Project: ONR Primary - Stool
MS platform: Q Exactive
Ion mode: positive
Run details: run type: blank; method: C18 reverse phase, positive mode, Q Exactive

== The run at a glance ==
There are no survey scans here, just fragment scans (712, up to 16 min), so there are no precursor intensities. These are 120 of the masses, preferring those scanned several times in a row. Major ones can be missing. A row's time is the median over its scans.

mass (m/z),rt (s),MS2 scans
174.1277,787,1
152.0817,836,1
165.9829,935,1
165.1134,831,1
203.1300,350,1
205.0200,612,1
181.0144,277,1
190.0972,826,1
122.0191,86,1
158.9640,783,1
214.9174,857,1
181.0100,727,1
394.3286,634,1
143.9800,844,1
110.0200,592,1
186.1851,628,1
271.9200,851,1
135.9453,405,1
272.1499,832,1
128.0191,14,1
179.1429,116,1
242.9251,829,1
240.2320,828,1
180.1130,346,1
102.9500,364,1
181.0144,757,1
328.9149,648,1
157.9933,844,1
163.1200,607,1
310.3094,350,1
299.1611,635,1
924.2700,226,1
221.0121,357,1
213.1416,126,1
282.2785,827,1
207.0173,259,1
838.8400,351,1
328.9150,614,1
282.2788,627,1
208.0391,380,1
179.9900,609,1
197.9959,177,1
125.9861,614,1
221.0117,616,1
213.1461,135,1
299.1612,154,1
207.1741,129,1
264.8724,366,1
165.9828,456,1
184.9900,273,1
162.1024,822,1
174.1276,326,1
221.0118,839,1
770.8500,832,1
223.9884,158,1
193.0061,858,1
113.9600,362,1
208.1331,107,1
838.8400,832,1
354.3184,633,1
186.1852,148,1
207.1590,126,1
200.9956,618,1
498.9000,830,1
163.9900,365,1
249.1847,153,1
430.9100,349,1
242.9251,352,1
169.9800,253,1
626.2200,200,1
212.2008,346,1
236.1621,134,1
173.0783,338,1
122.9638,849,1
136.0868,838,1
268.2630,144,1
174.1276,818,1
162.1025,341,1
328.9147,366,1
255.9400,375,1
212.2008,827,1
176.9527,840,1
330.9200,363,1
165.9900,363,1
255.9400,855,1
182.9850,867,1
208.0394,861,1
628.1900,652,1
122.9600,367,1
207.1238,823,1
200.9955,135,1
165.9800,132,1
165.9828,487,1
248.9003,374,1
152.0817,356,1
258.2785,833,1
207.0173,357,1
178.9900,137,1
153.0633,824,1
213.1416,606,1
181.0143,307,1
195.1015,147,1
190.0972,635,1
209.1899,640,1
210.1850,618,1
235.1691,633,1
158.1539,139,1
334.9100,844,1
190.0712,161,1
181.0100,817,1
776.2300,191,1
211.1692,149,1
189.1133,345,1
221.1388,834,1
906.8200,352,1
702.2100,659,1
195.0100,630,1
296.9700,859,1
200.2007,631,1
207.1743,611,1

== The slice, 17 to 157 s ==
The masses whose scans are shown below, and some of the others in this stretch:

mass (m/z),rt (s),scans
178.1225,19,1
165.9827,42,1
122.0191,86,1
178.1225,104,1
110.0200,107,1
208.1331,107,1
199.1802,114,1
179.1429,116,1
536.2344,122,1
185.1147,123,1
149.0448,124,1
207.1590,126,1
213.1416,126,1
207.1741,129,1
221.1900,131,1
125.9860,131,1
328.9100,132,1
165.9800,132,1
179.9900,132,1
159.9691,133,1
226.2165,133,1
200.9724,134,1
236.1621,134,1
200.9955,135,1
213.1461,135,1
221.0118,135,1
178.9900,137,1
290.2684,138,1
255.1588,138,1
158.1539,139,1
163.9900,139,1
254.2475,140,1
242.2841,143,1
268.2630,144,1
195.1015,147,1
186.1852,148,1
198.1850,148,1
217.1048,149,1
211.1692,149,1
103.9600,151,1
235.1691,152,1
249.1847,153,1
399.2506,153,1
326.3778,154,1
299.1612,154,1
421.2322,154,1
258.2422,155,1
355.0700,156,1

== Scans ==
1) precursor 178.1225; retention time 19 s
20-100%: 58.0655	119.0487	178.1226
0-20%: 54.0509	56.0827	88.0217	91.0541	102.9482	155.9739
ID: The ion is C11H16NO+.
Ranked candidates for C11H16NO [M]+: (3-formylphenyl)methyl-trimethylazanium, C[N+](C)(C)Cc1cccc(C=O)c1 0.18; (2-formylphenyl)methyl-trimethylazanium, C[N+](C)(C)Cc1ccccc1C=O 0.18; trimethyl(phenacyl)azanium, C[N+](C)(C)CC(=O)c1ccccc1 0.16; (4-formylphenyl)methyl-trimethylazanium, C[N+](C)(C)Cc1ccc(C=O)cc1 0.04; not listed 0.44

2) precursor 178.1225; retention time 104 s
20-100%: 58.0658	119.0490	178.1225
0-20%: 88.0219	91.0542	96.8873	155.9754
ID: Assigned product ions: 119.0490 C8H7O+, 91.0542 C7H7+, 58.0658 C3H8N+. The ion is C11H16NO+.
Ranked candidates for C11H16NO [M]+: (3-formylphenyl)methyl-trimethylazanium, C[N+](C)(C)Cc1cccc(C=O)c1 0.18; (2-formylphenyl)methyl-trimethylazanium, C[N+](C)(C)Cc1ccccc1C=O 0.18; trimethyl(phenacyl)azanium, C[N+](C)(C)CC(=O)c1ccccc1 0.16; (4-formylphenyl)methyl-trimethylazanium, C[N+](C)(C)Cc1ccc(C=O)cc1 0.04; not listed 0.44

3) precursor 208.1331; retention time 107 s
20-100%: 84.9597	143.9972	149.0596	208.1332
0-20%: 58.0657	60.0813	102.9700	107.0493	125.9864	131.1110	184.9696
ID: Fragments: 149.0596 C9H9O2+, 107.0493 C7H7O+, 58.0657 C3H8N+. The ion is C12H18NO2+.

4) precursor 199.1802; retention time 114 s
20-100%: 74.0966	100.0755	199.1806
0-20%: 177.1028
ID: Assigned product ions: 100.0755 C5H10NO+, 74.0966 C4H12N+. Ion C11H23N2O+, likely [M+H]+ of C11H22N2O; structure open. Class: Organic carbonic acids and derivatives.
Ranked candidates for C11H22N2O [M+H]+: 3-cyclohexyl-1,1-diethylurea, CCN(CC)C(=O)NC1CCCCC1 0.43; not listed 0.57

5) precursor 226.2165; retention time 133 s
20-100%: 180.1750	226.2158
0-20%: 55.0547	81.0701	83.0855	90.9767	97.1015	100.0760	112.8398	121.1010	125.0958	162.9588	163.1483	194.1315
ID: Fragment formulas: 180.1750 C12H22N+, 83.0855 C6H11+. The ion is C14H28NO+.
Ranked candidates for C14H29NO2 [M+H-H2O]+: 12-hydroxy-N,N-dimethyldodecanamide, CN(C)C(=O)CCCCCCCCCCCO 0.16; ethyl 12-aminododecanoate, CCOC(=O)CCCCCCCCCCCN 0.04; not listed 0.80

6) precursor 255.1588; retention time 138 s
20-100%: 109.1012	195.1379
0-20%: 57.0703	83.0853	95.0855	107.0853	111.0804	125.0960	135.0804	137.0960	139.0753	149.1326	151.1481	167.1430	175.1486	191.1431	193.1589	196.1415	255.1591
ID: Assigned ions: 195.1379 C12H19O2+, 139.0753 C8H11O2+, 109.1012 C8H13+. The ion is C14H23O4+.

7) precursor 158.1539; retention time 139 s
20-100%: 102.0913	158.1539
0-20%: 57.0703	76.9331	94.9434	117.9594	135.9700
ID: Fragments: 102.0913 C5H12NO+, 57.0703 C4H9+. Ion C9H20NO+, likely [M+H]+ of C9H19NO; structure open.

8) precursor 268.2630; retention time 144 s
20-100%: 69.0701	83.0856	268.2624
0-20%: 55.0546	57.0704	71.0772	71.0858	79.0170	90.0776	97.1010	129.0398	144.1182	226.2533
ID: Assigned ions: 97.1010 C7H13+, 83.0856 C6H11+, 69.0701 C5H9+. The ion is C17H34NO+.

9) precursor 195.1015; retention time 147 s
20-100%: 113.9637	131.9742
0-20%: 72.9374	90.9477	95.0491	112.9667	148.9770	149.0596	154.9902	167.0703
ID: Neutral losses: C2H4 to 167.0703. Fragments: 167.0703 C9H11O3+, 95.0491 C6H7O+. Best ion formula, uncertain: C11H15O3+. Much of the strong signal is not assigned to this ion.

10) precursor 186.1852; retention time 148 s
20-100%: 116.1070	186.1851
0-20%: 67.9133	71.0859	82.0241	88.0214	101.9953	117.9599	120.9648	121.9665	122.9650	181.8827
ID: Ion C11H24NO+, likely [M+H]+ of C11H23NO; structure open. A better scan would help confirm this.

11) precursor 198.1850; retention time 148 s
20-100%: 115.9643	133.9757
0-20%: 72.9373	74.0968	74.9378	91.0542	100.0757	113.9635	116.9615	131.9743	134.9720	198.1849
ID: Best ion formula, uncertain: C12H24NO+. A better scan would help confirm this. Much of the strong signal is not assigned to this ion.

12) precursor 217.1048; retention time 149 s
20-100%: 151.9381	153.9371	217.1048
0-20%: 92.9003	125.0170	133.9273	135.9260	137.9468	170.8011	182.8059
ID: Reads as inorganic or metal-containing ion.

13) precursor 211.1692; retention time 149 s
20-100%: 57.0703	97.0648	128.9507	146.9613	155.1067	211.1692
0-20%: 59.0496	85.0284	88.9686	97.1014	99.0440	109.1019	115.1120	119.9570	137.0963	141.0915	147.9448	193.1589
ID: Neutral losses: C4H8 to 155.1067. Fragments: 155.1067 C9H15O2+, 99.0440 C5H7O2+, 97.0648 C6H9O+, 85.0284 C4H5O2+, 59.0496 C3H7O+, 57.0703 C4H9+. Ion C13H23O2+, likely [M+H]+ of C13H22O2; structure open. Much of the strong signal is not assigned to this ion.

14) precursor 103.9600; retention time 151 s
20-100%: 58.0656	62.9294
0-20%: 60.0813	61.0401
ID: Reads as inorganic or metal-containing ion.

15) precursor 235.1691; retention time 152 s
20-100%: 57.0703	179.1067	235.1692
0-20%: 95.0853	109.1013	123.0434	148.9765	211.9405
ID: Neutral losses: C4H8 to 179.1067. Peaks explained: 179.1067 C11H15O2+, 57.0703 C4H9+. [M+H]+ of C15H22O2; a weak lead is 3,5-Ditert-butyl-4-hydroxybenzaldehyde, CC(C)(C)c1cc(C=O)cc(C(C)(C)C)c1O or something close to it.
Ranked candidates for C15H22O2 [M+H]+: 3,5-Ditert-butyl-4-hydroxybenzaldehyde, CC(C)(C)c1cc(C=O)cc(C(C)(C)C)c1O 0.43; 3,5-Di-tert-butylsalicylaldehyde, CC(C)(C)c1cc(C=O)c(O)c(C(C)(C)C)c1 0.06; not listed 0.51

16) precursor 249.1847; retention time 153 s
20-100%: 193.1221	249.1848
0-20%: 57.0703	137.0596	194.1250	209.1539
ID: Neutral losses: C4H8 to 193.1221. Assigned ions: 193.1221 C12H17O2+, 137.0596 C8H9O2+, 57.0703 C4H9+. [M+H]+ of C16H24O2; probably 3',5'-Bis(tert-butyl)-4'-hydroxyacetophenone, CC(=O)c1cc(C(C)(C)C)c(O)c(C(C)(C)C)c1 or a near isomer.
Ranked candidates for C16H24O2 [M+H]+: 3',5'-Bis(tert-butyl)-4'-hydroxyacetophenone, CC(=O)c1cc(C(C)(C)C)c(O)c(C(C)(C)C)c1 0.43; 1-(3,5-ditert-butyl-2-hydroxyphenyl)ethanone, CC(=O)c1cc(C(C)(C)C)cc(C(C)(C)C)c1O 0.03; 7-tert-butyl-2,2,8-trimethyl-3,4-dihydrochromen-6-ol, Cc1c2c(cc(O)c1C(C)(C)C)CCC(C)(C)O2 0.03; not listed 0.51

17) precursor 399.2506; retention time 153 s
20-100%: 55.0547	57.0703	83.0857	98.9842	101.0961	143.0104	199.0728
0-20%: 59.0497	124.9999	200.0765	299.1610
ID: Fragment formulas: 199.0728 C6H16O5P+, 101.0961 C6H13O+, 98.9842 H4O4P+, 83.0857 C6H11+, 57.0703 C4H9+, 55.0547 C4H7+. [M+H]+ of C18H39O7P, probably Tri(butoxyethyl)phosphate, CCCCOCCOP(=O)(OCCOCCCC)OCCOCCCC. Class: Organic phosphoric acids and derivatives.
Ranked candidates for C18H39O7P [M+H]+: Tri(butoxyethyl)phosphate, CCCCOCCOP(=O)(OCCOCCCC)OCCOCCCC 0.78; not listed 0.22

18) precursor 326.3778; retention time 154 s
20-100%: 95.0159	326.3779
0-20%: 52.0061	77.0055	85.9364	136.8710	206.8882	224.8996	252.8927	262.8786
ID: Best ion formula, uncertain: C22H48N+.

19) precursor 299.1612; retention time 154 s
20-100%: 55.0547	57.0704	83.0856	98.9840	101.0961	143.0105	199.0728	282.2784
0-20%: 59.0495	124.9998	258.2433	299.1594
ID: Fragments: 199.0728 C6H16O5P+, 143.0105 C2H8O5P+, 101.0961 C6H13O+, 83.0856 C6H11+, 57.0704 C4H9+, 55.0547 C4H7+. Neutral formula C12H27O6P ([M+H]+); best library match Bis(2-butoxyethyl) hydrogen phosphate, SMILES CCCCOCCOP(=O)(O)OCCOCCCC.

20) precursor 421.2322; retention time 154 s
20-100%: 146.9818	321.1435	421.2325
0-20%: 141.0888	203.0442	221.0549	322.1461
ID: Elutes with scan 17, and together they fit one molecule, C18H39O7P, as [M+H]+ there and [M+Na]+ here. So this ion is probably C18H39NaO7P+.

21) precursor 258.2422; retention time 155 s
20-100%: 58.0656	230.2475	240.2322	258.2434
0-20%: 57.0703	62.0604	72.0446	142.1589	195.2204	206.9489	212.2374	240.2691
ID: Assigned ions: 240.2322 C15H30NO+, 230.2475 C14H32NO+, 72.0446 C3H6NO+, 58.0656 C3H8N+. Ion C15H32NO2+, likely [M+H]+ of C15H31NO2; structure open.
Ranked candidates for C15H31NO2 [M+H]+: CCCCCCCCCCCCN(C=O)CCO (in silico) 0.20; not listed 0.80

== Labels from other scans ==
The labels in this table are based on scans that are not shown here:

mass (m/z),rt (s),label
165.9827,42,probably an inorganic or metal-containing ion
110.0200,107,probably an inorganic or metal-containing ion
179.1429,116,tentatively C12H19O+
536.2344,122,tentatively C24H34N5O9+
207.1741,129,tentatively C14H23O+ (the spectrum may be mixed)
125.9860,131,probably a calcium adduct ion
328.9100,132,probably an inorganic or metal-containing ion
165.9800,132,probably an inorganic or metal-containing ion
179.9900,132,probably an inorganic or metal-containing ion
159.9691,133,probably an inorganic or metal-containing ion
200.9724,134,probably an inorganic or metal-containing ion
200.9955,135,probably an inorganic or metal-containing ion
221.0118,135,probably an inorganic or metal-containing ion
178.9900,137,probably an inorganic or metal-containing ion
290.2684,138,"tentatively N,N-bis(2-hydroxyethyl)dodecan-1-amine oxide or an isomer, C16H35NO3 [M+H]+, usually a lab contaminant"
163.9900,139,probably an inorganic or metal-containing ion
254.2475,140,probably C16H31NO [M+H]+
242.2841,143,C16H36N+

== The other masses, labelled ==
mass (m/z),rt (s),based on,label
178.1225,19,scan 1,C11H16NO+
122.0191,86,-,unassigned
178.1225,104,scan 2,C11H16NO+
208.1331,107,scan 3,C12H18NO2+
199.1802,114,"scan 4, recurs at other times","probably C11H22N2O [M+H]+ (perhaps background, or a peak's tail)"
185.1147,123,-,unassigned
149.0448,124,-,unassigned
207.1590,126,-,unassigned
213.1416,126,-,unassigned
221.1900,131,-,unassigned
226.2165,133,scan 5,C14H28NO+
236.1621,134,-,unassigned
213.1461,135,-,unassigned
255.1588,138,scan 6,C14H23O4+
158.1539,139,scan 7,probably C9H19NO [M+H]+
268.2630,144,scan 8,C17H34NO+
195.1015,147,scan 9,tentatively C11H15O3+ (the spectrum may be mixed)
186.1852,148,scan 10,probably C11H23NO [M+H]+
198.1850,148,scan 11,tentatively C12H24NO+ (the spectrum may be mixed)
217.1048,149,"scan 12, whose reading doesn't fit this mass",unassigned
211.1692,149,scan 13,probably C13H22O2 [M+H]+ (the spectrum may be mixed)
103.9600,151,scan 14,probably an inorganic or metal-containing ion
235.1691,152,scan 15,"tentatively 3,5-Ditert-butyl-4-hydroxybenzaldehyde or an isomer, C15H22O2 [M+H]+, usually a lab contaminant"
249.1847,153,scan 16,"likely 3',5'-Bis(tert-butyl)-4'-hydroxyacetophenone or an isomer, C16H24O2 [M+H]+, usually a lab contaminant"
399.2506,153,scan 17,"likely Tri(butoxyethyl)phosphate, C18H39O7P [M+H]+, usually a lab contaminant"
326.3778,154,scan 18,tentatively C22H48N+
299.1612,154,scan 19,"putatively Bis(2-butoxyethyl) hydrogen phosphate, C12H27O6P [M+H]+, usually a lab contaminant"
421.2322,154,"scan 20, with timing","probably [M+Na]+ of the molecule that gives 399.2506 (likely Tri(butoxyethyl)phosphate), usually a lab contaminant"
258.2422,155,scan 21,probably C15H31NO2 [M+H]+
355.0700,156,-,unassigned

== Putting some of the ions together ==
- At 153 s, 2 masses probably come from one molecule, likely Tri(butoxyethyl)phosphate (C18H39O7P), usually a lab contaminant: 399.2506 [M+H]+ and 421.2322 [M+Na]+.